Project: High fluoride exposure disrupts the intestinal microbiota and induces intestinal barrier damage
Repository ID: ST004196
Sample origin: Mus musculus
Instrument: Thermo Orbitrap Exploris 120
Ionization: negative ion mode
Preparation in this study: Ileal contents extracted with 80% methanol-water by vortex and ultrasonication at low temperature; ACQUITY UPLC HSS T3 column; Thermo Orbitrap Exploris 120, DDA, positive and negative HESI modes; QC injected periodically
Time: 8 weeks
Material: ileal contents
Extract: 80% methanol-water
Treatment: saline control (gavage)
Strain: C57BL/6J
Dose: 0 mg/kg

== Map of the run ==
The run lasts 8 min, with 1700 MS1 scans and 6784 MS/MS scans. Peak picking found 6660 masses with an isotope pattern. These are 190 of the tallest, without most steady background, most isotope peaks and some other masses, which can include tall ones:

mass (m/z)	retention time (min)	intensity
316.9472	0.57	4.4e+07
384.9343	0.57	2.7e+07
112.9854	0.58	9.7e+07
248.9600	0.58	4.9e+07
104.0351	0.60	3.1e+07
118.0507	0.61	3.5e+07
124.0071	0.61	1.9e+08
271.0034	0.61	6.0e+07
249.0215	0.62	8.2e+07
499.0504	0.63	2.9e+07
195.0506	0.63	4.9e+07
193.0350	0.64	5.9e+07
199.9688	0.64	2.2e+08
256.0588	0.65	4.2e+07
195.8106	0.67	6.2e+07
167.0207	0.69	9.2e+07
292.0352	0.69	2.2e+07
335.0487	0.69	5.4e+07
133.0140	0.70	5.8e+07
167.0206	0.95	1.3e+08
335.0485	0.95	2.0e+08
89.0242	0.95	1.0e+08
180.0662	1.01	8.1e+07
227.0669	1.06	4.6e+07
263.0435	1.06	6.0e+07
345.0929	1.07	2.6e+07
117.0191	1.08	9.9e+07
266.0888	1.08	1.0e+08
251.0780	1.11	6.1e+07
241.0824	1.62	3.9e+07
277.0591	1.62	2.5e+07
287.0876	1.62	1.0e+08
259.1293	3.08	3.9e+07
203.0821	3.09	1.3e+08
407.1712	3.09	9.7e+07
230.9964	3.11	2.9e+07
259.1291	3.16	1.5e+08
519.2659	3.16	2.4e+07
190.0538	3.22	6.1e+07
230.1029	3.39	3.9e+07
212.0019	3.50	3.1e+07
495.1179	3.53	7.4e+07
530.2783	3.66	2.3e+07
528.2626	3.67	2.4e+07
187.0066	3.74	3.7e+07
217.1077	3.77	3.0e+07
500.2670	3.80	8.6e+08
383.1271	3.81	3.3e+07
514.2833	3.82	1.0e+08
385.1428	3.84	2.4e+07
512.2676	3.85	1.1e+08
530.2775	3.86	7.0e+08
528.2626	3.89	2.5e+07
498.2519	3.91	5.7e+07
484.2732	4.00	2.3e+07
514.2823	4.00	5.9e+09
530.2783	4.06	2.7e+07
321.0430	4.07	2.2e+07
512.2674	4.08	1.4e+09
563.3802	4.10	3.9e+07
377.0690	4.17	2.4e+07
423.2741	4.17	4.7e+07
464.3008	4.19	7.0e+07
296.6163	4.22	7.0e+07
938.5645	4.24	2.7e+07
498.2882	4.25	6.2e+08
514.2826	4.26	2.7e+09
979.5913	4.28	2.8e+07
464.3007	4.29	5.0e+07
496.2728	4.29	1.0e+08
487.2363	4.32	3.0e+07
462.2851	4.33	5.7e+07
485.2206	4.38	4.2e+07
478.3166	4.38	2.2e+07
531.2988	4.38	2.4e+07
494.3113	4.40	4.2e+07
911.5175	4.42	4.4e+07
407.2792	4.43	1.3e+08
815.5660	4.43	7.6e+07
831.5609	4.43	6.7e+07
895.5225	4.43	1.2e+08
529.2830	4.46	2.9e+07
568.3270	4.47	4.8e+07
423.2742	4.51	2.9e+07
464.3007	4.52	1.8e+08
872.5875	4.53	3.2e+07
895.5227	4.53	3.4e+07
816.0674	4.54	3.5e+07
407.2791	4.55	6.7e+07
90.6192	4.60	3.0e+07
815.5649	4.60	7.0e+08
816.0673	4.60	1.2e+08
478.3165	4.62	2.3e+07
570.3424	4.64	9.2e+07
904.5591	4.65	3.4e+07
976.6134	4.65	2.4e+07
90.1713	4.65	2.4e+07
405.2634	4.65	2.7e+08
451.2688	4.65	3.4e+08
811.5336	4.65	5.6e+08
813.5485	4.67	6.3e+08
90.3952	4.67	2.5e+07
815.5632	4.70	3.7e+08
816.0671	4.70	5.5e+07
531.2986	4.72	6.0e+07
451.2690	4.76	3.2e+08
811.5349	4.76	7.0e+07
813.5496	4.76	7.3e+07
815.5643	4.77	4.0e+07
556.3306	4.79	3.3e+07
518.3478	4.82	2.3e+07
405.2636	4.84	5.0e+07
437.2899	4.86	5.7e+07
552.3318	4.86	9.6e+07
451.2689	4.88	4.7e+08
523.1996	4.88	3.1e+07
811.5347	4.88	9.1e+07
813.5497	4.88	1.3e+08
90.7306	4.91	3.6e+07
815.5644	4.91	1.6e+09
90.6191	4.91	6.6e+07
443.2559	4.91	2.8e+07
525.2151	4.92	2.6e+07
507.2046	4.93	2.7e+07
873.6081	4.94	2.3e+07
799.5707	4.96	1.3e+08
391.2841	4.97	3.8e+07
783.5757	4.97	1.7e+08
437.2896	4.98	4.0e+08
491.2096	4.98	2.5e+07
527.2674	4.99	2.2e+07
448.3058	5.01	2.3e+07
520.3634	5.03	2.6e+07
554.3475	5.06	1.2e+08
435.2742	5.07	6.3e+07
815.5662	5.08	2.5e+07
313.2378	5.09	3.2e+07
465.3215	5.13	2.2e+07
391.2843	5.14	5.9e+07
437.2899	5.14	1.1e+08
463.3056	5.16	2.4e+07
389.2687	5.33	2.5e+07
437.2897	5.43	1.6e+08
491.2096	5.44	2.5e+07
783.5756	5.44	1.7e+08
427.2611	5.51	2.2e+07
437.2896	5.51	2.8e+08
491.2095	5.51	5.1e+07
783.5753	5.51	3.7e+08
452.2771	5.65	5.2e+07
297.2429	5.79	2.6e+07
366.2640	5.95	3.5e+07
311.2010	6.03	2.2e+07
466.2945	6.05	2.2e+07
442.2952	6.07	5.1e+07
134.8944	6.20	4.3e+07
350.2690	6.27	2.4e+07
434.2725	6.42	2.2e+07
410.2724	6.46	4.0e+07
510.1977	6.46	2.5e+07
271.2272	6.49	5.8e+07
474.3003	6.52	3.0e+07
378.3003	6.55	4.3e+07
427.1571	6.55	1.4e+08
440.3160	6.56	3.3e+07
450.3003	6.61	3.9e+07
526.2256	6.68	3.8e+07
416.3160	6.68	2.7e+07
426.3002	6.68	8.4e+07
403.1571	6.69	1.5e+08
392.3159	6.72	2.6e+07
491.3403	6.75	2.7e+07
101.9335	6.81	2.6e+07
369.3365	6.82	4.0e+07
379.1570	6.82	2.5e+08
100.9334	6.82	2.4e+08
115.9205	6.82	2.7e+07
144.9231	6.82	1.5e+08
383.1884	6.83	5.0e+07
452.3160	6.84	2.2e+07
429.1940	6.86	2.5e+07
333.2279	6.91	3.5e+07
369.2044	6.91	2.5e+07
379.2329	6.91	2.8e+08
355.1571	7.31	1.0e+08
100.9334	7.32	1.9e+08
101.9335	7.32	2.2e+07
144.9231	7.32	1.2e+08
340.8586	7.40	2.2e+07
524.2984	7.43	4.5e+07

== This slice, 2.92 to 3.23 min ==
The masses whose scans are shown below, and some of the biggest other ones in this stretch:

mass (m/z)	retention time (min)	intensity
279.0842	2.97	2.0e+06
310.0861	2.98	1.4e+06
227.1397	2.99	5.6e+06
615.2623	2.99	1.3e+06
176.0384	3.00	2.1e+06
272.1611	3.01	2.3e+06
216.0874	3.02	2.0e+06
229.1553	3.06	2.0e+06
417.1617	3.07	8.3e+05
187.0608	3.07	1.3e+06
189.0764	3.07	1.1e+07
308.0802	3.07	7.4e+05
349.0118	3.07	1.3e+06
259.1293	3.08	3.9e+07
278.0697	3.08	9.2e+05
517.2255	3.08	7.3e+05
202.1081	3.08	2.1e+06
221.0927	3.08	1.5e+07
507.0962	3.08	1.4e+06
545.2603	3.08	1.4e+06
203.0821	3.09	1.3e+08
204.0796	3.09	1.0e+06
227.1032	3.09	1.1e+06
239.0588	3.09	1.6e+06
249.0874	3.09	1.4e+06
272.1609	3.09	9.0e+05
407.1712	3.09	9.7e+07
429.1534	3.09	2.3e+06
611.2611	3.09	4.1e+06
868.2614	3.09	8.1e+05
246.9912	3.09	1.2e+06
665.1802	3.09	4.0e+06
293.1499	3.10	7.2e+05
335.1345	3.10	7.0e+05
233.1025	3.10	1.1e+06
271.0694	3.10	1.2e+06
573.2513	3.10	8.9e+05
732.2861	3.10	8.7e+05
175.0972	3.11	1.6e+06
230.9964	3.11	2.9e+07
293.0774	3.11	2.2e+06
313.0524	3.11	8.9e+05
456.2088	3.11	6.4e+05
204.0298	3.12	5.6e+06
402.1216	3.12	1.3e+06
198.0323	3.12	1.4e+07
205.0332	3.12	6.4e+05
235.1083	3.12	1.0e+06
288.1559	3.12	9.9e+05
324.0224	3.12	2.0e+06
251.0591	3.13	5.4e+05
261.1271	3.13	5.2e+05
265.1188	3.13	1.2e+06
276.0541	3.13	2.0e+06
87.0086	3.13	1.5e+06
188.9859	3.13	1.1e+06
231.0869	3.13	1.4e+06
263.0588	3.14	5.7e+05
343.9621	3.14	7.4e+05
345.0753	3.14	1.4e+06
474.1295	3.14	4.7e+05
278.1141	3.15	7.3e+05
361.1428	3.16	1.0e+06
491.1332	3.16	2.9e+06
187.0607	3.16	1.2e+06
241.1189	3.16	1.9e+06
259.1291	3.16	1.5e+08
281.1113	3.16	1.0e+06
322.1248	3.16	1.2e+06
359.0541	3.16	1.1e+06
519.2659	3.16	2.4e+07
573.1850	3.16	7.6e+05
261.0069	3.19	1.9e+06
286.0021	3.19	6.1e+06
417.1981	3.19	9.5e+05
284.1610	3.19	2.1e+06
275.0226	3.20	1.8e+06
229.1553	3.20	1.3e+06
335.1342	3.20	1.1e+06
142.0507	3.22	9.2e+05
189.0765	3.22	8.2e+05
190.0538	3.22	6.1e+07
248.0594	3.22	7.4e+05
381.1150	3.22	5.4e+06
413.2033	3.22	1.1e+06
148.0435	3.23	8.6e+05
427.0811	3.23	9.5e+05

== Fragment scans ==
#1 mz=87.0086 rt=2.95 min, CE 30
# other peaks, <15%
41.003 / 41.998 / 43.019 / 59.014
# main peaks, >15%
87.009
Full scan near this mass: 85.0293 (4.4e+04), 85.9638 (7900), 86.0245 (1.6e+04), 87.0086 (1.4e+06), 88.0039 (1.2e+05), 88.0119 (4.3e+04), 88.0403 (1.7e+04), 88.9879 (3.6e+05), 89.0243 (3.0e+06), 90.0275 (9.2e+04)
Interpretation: The ion is C3H3O3-.
Annotated peaks:
87.009 C3H3O3- precursor
59.014 C2H3O2- (loss of CO)
43.019 C2H3O- (loss of CO2)
41.003 C2HO- (loss of CH2O2)

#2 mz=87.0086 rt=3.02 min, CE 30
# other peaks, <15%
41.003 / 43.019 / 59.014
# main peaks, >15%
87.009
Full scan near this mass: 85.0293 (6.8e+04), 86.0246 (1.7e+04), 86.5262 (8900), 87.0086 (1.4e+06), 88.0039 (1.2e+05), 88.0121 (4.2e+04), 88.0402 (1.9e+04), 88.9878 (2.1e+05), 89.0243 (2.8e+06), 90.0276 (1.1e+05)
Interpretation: The ion is C3H3O3-. Possibly formed in the source.
Annotated peaks:
87.009 C3H3O3- precursor
59.014 C2H3O2- (loss of CO)
43.019 C2H3O- (loss of CO2)
41.003 C2HO- (loss of CH2O2)

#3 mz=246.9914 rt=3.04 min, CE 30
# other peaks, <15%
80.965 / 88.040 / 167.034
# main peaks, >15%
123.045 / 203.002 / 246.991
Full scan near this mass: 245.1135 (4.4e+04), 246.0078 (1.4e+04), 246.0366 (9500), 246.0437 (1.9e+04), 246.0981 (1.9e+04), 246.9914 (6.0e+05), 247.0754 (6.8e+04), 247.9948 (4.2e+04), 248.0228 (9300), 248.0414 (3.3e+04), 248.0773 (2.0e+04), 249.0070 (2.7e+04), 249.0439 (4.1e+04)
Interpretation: Ion C8H7O7S-, likely [M-H]- of C8H8O7S; structure open.
Possible structures for C8H8O7S [M-H]- (probability):
0.12 2-[4-hydroxy-3-(sulfooxy)phenyl]acetic acid, O=C(O)Cc1ccc(O)c(OS(=O)(=O)O)c1
0.09 Sulfonyloxydihydroxyphenylacetic acid, O=C(O)Cc1ccc(OS(=O)(=O)O)c(O)c1
0.79 not listed
Annotated peaks:
246.991 C8H7O7S- precursor
203.002 C7H7O5S- (loss of CO2)
167.034 C8H7O4- (loss of SO3)
123.045 C7H7O2-
80.965 HO3S-

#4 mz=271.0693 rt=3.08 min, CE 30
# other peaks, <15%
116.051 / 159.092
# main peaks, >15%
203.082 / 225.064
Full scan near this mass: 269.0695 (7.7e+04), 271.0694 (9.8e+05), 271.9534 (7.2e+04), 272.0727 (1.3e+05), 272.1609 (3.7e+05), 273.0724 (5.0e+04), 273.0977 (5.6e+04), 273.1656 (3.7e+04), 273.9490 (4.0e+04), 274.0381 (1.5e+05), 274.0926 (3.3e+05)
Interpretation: Ion formula probably C12H12N2NaO4-. Another ion of the same compound would help confirm this.
Annotated peaks:
225.064 C11H10N2NaO2- (loss of CH2O2)
203.082 C11H11N2O2- (loss of CHNaO2)
159.092 C10H11N2-
116.051 C8H6N-

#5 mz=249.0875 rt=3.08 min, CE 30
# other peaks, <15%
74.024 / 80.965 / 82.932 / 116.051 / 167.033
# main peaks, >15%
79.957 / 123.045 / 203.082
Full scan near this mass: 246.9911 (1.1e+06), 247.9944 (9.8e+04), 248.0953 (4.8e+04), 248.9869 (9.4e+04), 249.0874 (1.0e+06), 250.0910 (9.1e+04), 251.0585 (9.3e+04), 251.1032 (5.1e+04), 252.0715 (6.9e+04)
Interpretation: The ion is C12H13N2O4-.
Annotated peaks:
203.082 C11H11N2O2- (loss of CH2O2)
123.045 C7H7O2-
116.051 C8H6N-
74.024 C2H4NO2-

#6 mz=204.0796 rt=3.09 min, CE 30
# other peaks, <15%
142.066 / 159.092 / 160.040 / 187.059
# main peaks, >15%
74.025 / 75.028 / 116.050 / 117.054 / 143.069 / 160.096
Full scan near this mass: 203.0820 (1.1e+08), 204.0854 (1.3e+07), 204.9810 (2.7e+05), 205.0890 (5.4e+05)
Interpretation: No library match. No confident formula. The spectrum may be mixed.

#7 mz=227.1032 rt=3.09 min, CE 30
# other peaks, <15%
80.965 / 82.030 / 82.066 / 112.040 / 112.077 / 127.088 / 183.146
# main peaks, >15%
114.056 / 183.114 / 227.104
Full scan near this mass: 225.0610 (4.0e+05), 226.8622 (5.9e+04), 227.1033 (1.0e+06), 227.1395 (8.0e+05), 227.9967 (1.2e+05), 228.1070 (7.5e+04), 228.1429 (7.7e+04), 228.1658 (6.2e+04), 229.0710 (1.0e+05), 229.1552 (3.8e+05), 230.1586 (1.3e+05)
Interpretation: The ion is C10H15N2O4-. Possibly formed in the source.
Annotated peaks:
227.104 C10H15N2O4- precursor
183.114 C9H15N2O2- (loss of CO2)
127.088 C6H11N2O-
114.056 C5H8NO2-
112.077 C6H10NO-
112.040 C5H6NO2-
82.066 C5H8N-
82.030 C4H4NO-

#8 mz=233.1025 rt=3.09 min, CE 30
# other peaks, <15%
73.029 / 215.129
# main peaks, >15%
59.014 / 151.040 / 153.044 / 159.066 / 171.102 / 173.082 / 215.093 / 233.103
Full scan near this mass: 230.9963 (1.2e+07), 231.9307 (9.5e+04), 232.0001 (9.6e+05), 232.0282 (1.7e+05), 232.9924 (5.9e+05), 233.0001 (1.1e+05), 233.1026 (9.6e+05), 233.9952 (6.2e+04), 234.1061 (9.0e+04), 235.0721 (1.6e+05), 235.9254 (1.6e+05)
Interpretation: The ion is C10H17O6-.
Annotated peaks:
233.103 C10H17O6- precursor
215.093 C10H15O5- (loss of H2O)
173.082 C8H13O4- (loss of C2H4O2)
171.102 C9H15O3- (loss of CH2O3)
159.066 C7H11O4- (loss of C3H6O2)
151.040 C8H7O3-
73.029 C3H5O2-
59.014 C2H3O2-

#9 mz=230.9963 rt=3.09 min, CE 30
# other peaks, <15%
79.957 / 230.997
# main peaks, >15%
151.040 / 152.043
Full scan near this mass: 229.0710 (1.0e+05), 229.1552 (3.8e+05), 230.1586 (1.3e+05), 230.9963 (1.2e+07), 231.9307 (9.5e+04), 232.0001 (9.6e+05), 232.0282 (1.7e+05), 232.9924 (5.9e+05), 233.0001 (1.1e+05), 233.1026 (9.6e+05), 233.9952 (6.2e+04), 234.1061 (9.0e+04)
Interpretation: Ion C8H7O6S-, likely [M-H]- of C8H8O6S; structure open. Some main peaks are unassigned, so the spectrum may be mixed.

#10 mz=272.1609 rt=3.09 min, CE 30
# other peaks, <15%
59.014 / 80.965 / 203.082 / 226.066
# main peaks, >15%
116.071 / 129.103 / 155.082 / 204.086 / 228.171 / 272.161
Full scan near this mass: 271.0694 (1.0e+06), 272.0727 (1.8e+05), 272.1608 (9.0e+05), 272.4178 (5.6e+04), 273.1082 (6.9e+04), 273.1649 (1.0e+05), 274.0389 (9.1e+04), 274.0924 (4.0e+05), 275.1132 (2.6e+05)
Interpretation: Ion C12H22N3O4-, likely [M-H]- of C12H23N3O4; structure open.
Possible structures for C12H23N3O4 [M-H]- (probability):
0.13 Val-Gly-Val, CC(C)C(N)C(=O)NCC(=O)NC(C(=O)O)C(C)C
0.06 Gly-Val-Val, CC(C)C(NC(=O)C(NC(=O)CN)C(C)C)C(=O)O
0.03 Val-Val-Gly, CC(C)C(N)C(=O)NC(C(=O)NCC(=O)O)C(C)C
0.78 not listed
Annotated peaks:
272.161 C12H22N3O4- precursor
228.171 C11H22N3O2- (loss of CO2)
155.082 C7H11N2O2-
129.103 C6H13N2O-
116.071 C5H10NO2-
59.014 C2H3O2-

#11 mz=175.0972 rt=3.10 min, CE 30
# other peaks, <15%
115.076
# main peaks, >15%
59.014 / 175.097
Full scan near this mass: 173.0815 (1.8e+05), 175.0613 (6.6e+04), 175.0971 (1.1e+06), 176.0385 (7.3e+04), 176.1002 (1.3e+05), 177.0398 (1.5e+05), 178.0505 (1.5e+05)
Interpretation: Ion C8H15O4-, likely [M-H]- of C8H16O4; structure open.
Annotated peaks:
175.097 C8H15O4- precursor
115.076 C6H11O2- (loss of C2H4O2)
59.014 C2H3O2-

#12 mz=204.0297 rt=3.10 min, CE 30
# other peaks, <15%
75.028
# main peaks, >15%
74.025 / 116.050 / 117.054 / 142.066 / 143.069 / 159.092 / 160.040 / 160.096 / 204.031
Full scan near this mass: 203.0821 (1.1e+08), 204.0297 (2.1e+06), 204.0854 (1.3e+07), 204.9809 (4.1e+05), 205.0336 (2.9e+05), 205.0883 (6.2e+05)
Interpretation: Ion C10H6NO4-, likely [M-H]- of C10H7NO4; structure open. The spectrum may be mixed.

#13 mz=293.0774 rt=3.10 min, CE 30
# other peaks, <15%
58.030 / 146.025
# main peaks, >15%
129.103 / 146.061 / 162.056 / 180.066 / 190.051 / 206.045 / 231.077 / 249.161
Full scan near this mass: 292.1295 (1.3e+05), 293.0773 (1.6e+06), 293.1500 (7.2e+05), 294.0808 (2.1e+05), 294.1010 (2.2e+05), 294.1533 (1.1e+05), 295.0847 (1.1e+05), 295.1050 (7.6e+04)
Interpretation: The ion is C13H13N2O6-.
Annotated peaks:
231.077 C12H11N2O3- (loss of CH2O3)
206.045 C10H8NO4- (loss of C3H5NO2)
190.051 C10H8NO3-
180.066 C9H10NO3-
162.056 C9H8NO2-
146.061 C9H8NO-
58.030 C2H4NO-

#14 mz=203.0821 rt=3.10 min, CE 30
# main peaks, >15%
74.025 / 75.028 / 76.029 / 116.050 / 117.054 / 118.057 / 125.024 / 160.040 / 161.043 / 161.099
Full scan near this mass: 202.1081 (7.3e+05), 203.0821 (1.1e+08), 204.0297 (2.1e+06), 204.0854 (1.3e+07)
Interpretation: Comes out with scan 5, and the two masses fit one molecule, C11H12N2O2, as [M+HCOO]- there and [M-H]- here. That would make the ion C11H11N2O2-.

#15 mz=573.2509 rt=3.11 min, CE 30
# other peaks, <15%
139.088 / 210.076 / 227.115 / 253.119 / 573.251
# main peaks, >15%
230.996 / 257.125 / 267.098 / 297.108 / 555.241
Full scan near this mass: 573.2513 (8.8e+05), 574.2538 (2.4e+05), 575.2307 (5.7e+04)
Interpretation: Ion formula probably C23H37N6O11-. Another ion of the same compound would help confirm this.
Annotated peaks:
573.251 C23H37N6O11- precursor
555.241 C23H35N6O10- (loss of H2O)
297.108 C13H17N2O6-
267.098 C12H15N2O5-
257.125 C10H17N4O4-
253.119 C12H17N2O4-
227.115 C9H15N4O3-
210.076 C10H12NO4-
139.088 C7H11N2O-

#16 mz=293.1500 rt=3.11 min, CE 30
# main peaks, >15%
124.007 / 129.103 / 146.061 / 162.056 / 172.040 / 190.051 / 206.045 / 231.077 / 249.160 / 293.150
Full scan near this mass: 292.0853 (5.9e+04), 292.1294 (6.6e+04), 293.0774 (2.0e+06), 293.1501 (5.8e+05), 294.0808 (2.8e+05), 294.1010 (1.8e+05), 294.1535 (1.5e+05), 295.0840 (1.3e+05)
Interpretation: Ion C15H21N2O4-, likely [M-H]- of C15H22N2O4; structure open. Likely class: Carboxylic acids and derivatives.
Possible structures for C15H22N2O4 [M-H]- (probability):
0.07 2-(6-aminohexanoylamino)-3-(4-hydroxyphenyl)propanoic acid, NCCCCCC(=O)NC(Cc1ccc(O)cc1)C(=O)O
0.06 H-Leu-Tyr-OH, CC(C)CC(N)C(=O)NC(Cc1ccc(O)cc1)C(=O)O
0.87 not listed
Annotated peaks:
293.150 C15H21N2O4- precursor
249.160 C14H21N2O2- (loss of CO2)
231.077 C12H11N2O3-
206.045 C10H8NO4- (loss of C5H13N)
190.051 C10H8NO3-
162.056 C9H8NO2-
146.061 C9H8NO-
129.103 C6H13N2O-

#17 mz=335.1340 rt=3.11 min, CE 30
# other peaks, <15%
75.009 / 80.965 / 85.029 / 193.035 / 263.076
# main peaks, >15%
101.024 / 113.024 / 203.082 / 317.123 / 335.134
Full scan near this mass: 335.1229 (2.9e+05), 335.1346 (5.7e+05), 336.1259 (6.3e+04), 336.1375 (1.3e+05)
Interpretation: Ion C14H23O9-, likely [M-H]- of C14H24O9; structure open.
Annotated peaks:
335.134 C14H23O9- precursor
317.123 C14H21O8- (loss of H2O)
193.035 C6H9O7-
113.024 C5H5O3-
101.024 C4H5O3-
85.029 C4H5O2-
75.009 C2H3O3-

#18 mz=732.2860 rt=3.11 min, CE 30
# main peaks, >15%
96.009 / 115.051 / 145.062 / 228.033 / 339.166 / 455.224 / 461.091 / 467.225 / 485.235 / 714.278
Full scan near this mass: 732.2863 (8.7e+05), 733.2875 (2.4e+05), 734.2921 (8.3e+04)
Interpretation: Formula C38H42ClF2N7O4 ([M-H]-), rings plus double bonds: 20. No structure assigned.
Annotated peaks:
714.278 C38H39ClF2N7O3- (loss of H2O)
461.091 C23H15ClFN6O2-
339.166 C21H21F2N2-
145.062 C5H9N2O3-
115.051 C4H7N2O2-
96.009 C4H2NO2-

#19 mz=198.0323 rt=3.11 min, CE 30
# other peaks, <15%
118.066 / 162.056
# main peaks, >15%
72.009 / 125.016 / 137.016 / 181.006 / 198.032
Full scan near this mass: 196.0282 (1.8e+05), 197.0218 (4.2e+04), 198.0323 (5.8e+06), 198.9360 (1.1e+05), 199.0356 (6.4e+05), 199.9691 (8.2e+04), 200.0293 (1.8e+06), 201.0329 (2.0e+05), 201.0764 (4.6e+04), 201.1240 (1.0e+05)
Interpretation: The ion is C9H9ClNO2-.
Annotated peaks:
198.032 C9H9ClNO2- precursor
181.006 C9H6ClO2- (loss of NH3)
162.056 C9H8NO2- (loss of HCl)
137.016 C8H6Cl- (loss of CH3NO2)
125.016 C7H6Cl- (loss of C2H3NO2)
118.066 C8H8N- (loss of CHClO2)
72.009 C2H2NO2-

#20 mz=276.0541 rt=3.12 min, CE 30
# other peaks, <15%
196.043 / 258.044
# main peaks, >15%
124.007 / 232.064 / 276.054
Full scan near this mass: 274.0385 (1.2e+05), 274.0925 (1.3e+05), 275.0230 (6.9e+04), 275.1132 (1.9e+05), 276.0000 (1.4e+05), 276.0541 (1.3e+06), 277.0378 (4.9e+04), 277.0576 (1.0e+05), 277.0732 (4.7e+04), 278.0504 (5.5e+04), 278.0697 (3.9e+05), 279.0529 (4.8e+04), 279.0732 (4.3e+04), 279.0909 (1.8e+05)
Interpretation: Ion C10H14NO6S-, likely [M-H]- of C10H15NO6S; structure open.
Annotated peaks:
276.054 C10H14NO6S- precursor
258.044 C10H12NO5S- (loss of H2O)
232.064 C9H14NO4S- (loss of CO2)
196.043 C9H10NO2S- (loss of CH4O4)
124.007 C2H6NO3S-

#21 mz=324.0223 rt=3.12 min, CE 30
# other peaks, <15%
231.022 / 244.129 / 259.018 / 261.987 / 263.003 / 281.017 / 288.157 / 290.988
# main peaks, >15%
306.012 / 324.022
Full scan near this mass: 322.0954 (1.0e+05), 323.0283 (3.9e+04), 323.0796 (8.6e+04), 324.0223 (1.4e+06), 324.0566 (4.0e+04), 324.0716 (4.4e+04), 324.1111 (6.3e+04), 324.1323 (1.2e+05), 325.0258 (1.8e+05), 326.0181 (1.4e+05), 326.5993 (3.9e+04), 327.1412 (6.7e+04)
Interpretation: Likely Urothion, CSc1c(C(O)CO)sc2nc3nc(N)[nH]c(=O)c3nc12 (C11H11N5O3S2, [M-H]-).
Possible structures for C11H11N5O3S2 [M-H]- (probability):
0.71 Urothion, CSc1c(C(O)CO)sc2nc3nc(N)[nH]c(=O)c3nc12
0.29 not listed
Annotated peaks:
324.022 C11H10N5O3S2- precursor
306.012 C11H8N5O2S2- (loss of H2O)
281.017 C10H9N4O2S2- (loss of HNCO)
231.022 C9H5N5OS-•

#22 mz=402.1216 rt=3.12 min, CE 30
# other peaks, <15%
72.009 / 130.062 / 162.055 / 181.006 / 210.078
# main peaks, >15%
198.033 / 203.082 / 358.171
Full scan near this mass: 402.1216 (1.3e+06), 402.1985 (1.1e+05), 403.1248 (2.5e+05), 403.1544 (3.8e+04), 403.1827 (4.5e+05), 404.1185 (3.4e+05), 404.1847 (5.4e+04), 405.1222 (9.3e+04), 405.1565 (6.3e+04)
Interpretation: The ion is C20H21ClN3O4-.
Annotated peaks:
210.078 C10H12NO4-
203.082 C11H11N2O2-
198.033 C9H9ClNO2-
181.006 C9H6ClO2-
130.062 C4H8N3O2-
72.009 C2H2NO2-

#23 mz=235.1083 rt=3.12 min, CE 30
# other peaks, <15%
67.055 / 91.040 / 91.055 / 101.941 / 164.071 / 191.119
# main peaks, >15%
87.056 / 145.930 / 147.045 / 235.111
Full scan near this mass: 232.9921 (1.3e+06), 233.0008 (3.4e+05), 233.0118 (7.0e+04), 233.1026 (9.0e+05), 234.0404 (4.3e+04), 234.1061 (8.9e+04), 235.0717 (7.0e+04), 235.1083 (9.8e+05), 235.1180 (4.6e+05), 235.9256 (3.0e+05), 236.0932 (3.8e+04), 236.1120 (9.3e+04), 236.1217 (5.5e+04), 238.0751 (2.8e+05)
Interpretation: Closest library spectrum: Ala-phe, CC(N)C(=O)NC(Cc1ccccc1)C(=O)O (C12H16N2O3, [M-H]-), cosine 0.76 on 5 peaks; too weak to name it. Candidate ion formulas, none certain: C12H15N2O3- 0.84. Top candidate: [M-H]- of C12H16N2O3. Assuming C12H15N2O3-: fragment formulas: 191.119 C11H15N2O-, 164.071 C9H10NO2-, 147.045 C9H7O2-, 91.055 C7H7-, 91.040 C3H7O3-, 87.056 C3H7N2O-, 67.055 C5H7-. Losses from the precursor: CO2 to 191.119.

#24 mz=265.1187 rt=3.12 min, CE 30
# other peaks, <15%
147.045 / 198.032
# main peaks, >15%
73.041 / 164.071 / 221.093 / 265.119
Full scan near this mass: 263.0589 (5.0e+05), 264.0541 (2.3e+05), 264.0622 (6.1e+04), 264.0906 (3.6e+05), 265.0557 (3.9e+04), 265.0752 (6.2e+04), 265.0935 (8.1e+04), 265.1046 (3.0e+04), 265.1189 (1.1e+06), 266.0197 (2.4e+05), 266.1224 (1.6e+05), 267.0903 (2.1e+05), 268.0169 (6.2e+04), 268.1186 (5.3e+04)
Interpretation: H-Thr-Phe-OH, CC(O)C(N)C(=O)NC(Cc1ccccc1)C(=O)O or a close isomer (C13H18N2O4, [M-H]-). Likely class: Carboxylic acids and derivatives.
Annotated peaks:
265.119 C13H17N2O4- precursor
221.093 C11H13N2O3- (loss of C2H4O)
164.071 C9H10NO2-
147.045 C9H7O2-
73.041 C2H5N2O-

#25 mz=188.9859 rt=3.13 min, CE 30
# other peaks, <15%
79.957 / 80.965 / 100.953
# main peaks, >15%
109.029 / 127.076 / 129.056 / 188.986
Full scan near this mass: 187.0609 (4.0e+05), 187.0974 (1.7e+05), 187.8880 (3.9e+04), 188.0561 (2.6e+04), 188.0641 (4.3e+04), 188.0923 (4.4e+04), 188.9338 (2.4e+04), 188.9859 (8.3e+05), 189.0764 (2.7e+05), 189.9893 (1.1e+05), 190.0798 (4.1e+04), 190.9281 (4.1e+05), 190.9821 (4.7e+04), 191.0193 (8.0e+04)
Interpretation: [M-H]- of C6H6O5S; best candidate, uncertain: Pyrocatechol sulfate, O=S(=O)(O)Oc1ccccc1O.
Possible structures for C6H6O5S [M-H]- (probability):
0.55 Pyrocatechol sulfate, O=S(=O)(O)Oc1ccccc1O
0.05 1-hydroxy-4-oxocyclohexa-2,5-diene-1-sulfonic acid, O=C1C=CC(O)(S(=O)(=O)O)C=C1
0.04 Quinol sulfate, O=S(=O)(O)Oc1ccc(O)cc1
0.04 2,6-dioxocyclohex-3-ene-1-sulfonic acid, O=C1C=CCC(=O)C1S(=O)(=O)O
0.32 not listed
Annotated peaks:
188.986 C6H5O5S- precursor
109.029 C6H5O2- (loss of SO3)
80.965 HO3S-

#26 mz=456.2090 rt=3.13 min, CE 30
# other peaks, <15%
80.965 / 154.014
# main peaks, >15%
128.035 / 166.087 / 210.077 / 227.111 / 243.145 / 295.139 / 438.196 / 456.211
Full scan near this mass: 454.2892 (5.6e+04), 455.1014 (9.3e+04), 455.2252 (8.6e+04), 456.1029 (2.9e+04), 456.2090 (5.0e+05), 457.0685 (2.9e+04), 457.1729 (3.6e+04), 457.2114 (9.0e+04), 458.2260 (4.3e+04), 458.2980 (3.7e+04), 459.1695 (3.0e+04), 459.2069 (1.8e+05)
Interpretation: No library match. No confident formula.

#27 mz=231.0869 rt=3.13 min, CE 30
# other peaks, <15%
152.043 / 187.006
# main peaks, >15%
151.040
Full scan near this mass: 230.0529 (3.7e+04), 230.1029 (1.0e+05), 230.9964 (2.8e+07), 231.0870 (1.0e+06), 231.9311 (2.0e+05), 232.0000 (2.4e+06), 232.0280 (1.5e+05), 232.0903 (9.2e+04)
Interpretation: Ion C10H15O6-, likely [M-H]- of C10H16O6; structure open. The spectrum may be mixed.
Annotated peaks:
151.040 C8H7O3-

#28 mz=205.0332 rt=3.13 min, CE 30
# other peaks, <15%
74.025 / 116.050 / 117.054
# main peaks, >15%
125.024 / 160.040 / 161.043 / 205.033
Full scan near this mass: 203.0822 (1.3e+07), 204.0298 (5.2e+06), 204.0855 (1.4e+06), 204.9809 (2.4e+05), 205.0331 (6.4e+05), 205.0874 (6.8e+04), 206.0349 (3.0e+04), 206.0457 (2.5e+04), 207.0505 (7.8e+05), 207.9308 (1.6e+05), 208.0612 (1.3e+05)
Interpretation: The ion is C10H6NO4-. The selected precursor is its M+1 isotope peak.

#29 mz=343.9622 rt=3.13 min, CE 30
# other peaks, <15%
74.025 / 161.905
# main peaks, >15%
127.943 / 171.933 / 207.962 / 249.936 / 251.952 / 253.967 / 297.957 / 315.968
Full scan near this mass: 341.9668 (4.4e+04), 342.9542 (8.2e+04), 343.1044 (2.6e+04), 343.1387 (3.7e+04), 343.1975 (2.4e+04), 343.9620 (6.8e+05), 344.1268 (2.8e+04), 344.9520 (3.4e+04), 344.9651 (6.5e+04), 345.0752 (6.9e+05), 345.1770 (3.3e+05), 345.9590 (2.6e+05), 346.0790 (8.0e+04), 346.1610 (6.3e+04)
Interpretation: Likely inorganic or metal-containing ion.

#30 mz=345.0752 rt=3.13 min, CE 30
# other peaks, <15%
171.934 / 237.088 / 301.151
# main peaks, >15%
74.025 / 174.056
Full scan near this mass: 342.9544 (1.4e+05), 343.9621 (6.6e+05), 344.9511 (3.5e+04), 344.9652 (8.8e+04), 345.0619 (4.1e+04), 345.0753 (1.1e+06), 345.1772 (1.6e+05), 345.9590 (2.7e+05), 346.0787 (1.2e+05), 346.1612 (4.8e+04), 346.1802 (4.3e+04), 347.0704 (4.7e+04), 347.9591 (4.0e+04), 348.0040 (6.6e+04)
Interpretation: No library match. Candidate ion formulas, none certain: C13H17N2O7S- 0.52. Top candidate: [M-H]- of C13H18N2O7S. Assuming C13H17N2O7S-: fragment formulas: 237.088 C11H13N2O4-, 174.056 C10H8NO2-, 74.025 C2H4NO2-.

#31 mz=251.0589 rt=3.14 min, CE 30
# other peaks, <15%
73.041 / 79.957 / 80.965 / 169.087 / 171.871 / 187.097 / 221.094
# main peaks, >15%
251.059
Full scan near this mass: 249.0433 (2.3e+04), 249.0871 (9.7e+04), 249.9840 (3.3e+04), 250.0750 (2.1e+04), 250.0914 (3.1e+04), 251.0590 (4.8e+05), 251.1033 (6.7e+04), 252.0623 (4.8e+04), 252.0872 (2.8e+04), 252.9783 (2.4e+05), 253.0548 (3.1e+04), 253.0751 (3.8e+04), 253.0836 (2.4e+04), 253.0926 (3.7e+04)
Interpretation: Ion formula probably C9H15O6S-.
Possible structures for C9H16O6S [M-H]- (probability):
0.20 CC1OS(=O)(=O)OC(C)C2OC(C)(C)OC12
0.80 not listed
Annotated peaks:
251.059 C9H15O6S- precursor
187.097 C9H15O4- (loss of O2S)
169.087 C9H13O3- (loss of H2O3S)
80.965 HO3S-

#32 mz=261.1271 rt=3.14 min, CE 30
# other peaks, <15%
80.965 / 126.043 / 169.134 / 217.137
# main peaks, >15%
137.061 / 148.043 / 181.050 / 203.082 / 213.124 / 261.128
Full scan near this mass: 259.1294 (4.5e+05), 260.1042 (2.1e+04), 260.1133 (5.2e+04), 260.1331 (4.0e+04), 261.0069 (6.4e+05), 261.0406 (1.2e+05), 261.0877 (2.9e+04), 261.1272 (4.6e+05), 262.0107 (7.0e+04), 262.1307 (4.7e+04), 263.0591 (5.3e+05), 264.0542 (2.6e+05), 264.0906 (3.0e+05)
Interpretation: The ion is C11H21N2O3S-. A better scan would help confirm this. The spectrum may be mixed.
Annotated peaks:
261.128 C11H21N2O3S- precursor
217.137 C10H21N2OS- (loss of CO2)
213.124 C10H17N2O3- (loss of CH4S)
169.134 C9H17N2O- (loss of C2H4O2S)
148.043 C5H10NO2S-
137.061 C8H9O2-
80.965 HO3S-

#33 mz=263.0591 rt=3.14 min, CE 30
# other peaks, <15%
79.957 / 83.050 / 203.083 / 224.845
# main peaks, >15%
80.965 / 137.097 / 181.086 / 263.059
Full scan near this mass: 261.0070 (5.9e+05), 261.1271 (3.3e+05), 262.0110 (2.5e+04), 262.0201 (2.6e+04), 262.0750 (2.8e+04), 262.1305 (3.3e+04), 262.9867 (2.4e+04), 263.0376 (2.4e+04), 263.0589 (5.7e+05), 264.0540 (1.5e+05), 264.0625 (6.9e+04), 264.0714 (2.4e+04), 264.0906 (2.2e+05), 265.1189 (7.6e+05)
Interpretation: The ion is C10H15O6S-.
Annotated peaks:
263.059 C10H15O6S- precursor
181.086 C10H13O3- (loss of H2O3S)
137.097 C9H13O-
83.050 C5H7O-
80.965 HO3S-

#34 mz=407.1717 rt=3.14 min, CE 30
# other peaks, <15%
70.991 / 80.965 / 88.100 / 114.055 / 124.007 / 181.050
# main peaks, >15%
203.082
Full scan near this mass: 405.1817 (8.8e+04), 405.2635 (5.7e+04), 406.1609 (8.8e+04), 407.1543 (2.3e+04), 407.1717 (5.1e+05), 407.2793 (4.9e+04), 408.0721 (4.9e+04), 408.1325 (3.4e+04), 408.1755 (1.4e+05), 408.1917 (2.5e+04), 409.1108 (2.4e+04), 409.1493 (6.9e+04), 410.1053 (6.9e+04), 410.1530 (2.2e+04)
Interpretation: Appears at about the same time as scan 5, and together they fit one molecule, C11H12N2O2, as [M+HCOO]- there and [2M-H]- here. That would make the ion C22H23N4O4-.
Annotated peaks:
203.082 C11H11N2O2-
181.050 C9H9O4-
114.055 C5H8NO2-

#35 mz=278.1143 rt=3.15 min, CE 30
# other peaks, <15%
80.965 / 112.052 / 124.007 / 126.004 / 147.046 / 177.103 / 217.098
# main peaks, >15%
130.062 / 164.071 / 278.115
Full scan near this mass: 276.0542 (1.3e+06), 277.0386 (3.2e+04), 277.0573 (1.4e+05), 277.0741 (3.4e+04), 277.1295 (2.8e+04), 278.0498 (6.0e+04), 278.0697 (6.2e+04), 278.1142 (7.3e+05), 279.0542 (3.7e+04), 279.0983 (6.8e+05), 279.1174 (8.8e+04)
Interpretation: Tentatively Gly-Gly-Phe, NCC(=O)NCC(=O)NC(Cc1ccccc1)C(=O)O or a related isomer (C13H17N3O4, [M-H]-).
Annotated peaks:
278.115 C13H16N3O4- precursor
217.098 C12H13N2O2- (loss of CH3NO2)
177.103 C10H13N2O-
164.071 C9H10NO2-
147.046 C9H7O2-
130.062 C4H8N3O2-
112.052 C4H6N3O-

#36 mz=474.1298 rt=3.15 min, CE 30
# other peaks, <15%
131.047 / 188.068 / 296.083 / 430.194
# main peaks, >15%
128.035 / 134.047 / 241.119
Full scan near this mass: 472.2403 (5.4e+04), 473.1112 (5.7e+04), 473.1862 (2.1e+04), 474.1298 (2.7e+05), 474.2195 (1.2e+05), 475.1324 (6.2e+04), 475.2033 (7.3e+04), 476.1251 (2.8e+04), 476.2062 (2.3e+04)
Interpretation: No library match. No confident formula.

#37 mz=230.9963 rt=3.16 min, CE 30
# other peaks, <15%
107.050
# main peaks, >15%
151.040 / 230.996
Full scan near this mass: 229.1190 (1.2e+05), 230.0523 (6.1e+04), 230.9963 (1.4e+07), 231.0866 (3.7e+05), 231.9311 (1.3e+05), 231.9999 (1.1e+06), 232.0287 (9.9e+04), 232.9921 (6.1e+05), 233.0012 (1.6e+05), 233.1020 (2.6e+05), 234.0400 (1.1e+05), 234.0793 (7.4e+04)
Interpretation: The ion is C8H7O6S-.
Annotated peaks:
230.996 C8H7O6S- precursor
151.040 C8H7O3- (loss of SO3)
107.050 C7H7O-

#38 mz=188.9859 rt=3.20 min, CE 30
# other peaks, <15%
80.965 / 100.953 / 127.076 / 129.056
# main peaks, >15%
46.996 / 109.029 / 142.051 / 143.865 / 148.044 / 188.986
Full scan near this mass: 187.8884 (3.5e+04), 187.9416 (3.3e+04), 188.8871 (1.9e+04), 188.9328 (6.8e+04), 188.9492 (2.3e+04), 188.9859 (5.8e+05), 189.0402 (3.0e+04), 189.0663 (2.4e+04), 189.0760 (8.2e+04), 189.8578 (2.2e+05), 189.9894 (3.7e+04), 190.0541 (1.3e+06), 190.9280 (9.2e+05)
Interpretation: Ion C6H5O5S-, likely [M-H]- of C6H6O5S; structure open.

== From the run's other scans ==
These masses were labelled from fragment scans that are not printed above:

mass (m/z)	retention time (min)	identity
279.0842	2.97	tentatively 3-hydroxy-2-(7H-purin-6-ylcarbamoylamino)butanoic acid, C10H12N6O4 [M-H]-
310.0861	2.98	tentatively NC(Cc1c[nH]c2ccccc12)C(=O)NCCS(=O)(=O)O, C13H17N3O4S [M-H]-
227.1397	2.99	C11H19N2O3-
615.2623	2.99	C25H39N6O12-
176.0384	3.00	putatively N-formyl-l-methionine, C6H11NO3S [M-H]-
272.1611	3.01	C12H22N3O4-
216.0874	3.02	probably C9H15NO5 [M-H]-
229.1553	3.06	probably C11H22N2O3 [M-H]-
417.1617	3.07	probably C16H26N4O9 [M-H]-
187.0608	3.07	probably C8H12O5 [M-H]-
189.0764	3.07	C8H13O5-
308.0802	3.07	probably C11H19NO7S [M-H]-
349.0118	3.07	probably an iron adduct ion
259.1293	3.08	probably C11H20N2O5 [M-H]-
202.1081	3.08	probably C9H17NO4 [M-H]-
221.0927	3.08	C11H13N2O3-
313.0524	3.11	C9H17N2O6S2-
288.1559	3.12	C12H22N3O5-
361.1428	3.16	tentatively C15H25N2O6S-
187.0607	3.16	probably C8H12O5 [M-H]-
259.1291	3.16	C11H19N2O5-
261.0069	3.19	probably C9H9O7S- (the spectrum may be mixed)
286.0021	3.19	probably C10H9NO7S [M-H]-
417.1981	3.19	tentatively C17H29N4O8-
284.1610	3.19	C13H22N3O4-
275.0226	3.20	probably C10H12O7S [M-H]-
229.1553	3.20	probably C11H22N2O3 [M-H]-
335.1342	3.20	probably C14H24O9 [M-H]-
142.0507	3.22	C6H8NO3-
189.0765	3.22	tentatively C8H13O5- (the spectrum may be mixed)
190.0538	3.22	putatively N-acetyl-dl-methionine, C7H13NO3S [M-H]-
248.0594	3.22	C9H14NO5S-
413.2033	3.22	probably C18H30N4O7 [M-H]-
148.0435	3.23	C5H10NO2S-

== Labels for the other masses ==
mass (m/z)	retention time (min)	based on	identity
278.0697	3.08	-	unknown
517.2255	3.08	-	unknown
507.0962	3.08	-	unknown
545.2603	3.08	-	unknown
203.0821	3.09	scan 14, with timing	probably [M-H]- of the molecule that gives 249.0874 (C11H12N2O2)
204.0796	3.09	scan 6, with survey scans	probably an isotope peak of 203.0821
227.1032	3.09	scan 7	C10H15N2O4-
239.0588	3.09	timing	probably [M+Cl]- of the molecule that gives 249.0874 (C11H12N2O2)
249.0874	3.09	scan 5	C12H13N2O4-, which with 203.0821, 239.0588, 271.0694, 407.1712 and 429.1534 fits [M+HCOO]- of C11H12N2O2
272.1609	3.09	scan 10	probably C12H23N3O4 [M-H]-
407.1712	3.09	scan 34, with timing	probably [2M-H]- of the molecule that gives 249.0874 (C11H12N2O2)
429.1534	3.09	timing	probably [2M+Na-2H]- of the molecule that gives 249.0874 (C11H12N2O2)
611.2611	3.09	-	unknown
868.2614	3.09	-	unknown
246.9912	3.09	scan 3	probably C8H8O7S [M-H]-
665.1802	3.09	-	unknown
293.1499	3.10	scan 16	probably C15H22N2O4 [M-H]-
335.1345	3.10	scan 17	probably C14H24O9 [M-H]-
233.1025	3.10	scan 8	C10H17O6-
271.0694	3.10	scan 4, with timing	probably [M-H+HCOONa]- of the molecule that gives 249.0874 (C11H12N2O2)
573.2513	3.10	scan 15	tentatively C23H37N6O11-
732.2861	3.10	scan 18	probably C38H42ClF2N7O4 [M-H]-
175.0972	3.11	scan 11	probably C8H16O4 [M-H]-
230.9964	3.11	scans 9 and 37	probably C8H8O6S [M-H]- (the spectrum may be mixed)
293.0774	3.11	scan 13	C13H13N2O6-
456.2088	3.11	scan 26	unknown
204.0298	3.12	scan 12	probably C10H7NO4 [M-H]- (the spectrum may be mixed)
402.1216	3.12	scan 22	C20H21ClN3O4-
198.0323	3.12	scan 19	C9H9ClNO2-
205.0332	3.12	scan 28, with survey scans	probably an isotope peak of 204.0298
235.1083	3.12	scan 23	unknown
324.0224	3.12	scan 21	likely Urothion, C11H11N5O3S2 [M-H]-
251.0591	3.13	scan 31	tentatively C9H15O6S-
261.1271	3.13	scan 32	probably C11H21N2O3S- (the spectrum may be mixed)
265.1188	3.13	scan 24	H-Thr-Phe-OH or an isomer, C13H18N2O4 [M-H]-
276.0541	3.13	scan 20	probably C10H15NO6S [M-H]-
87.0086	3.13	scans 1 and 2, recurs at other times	C3H3O3- (perhaps background, or a peak's tail)
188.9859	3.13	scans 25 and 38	tentatively Pyrocatechol sulfate, C6H6O5S [M-H]-
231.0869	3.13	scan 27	probably C10H16O6 [M-H]- (the spectrum may be mixed)
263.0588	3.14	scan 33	C10H15O6S-
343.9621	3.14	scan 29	probably an inorganic or metal-containing ion
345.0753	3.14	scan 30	unknown
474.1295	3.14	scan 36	unknown
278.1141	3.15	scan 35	tentatively Gly-Gly-Phe or an isomer, C13H17N3O4 [M-H]-
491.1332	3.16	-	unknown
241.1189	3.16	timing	probably [M-H-H2O]- of the molecule that gives 259.1291 (C11H20N2O5)
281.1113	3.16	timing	probably [M+Na-2H]- of the molecule that gives 259.1291 (C11H20N2O5)
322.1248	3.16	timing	probably [M+NO3]- of the molecule that gives 259.1291 (C11H20N2O5)
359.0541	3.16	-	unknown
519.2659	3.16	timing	probably [2M-H]- of the molecule that gives 259.1291 (C11H20N2O5)
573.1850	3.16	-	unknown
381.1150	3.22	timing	probably [2M-H]- of the molecule that gives 190.0538 (putatively N-acetyl-dl-methionine)
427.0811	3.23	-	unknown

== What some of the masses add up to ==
- At 3.09 min, 6 masses probably come from one molecule, C11H12N2O2: 249.0874 [M+HCOO]-, 203.0821 [M-H]-, 239.0588 [M+Cl]-, 271.0694 [M-H+HCOONa]-, 407.1712 [2M-H]- and 429.1534 [2M+Na-2H]-.
- At 3.16 min, 5 masses probably come from one molecule, C11H20N2O5: 259.1291 [M-H]-, 322.1248 [M+NO3]-, 281.1113 [M+Na-2H]-, 241.1189 [M-H-H2O]- and 519.2659 [2M-H]-.
- At 3.22 min, 2 masses probably come from one molecule, putatively N-acetyl-dl-methionine (C7H13NO3S): 190.0538 [M-H]- and 381.1150 [2M-H]-.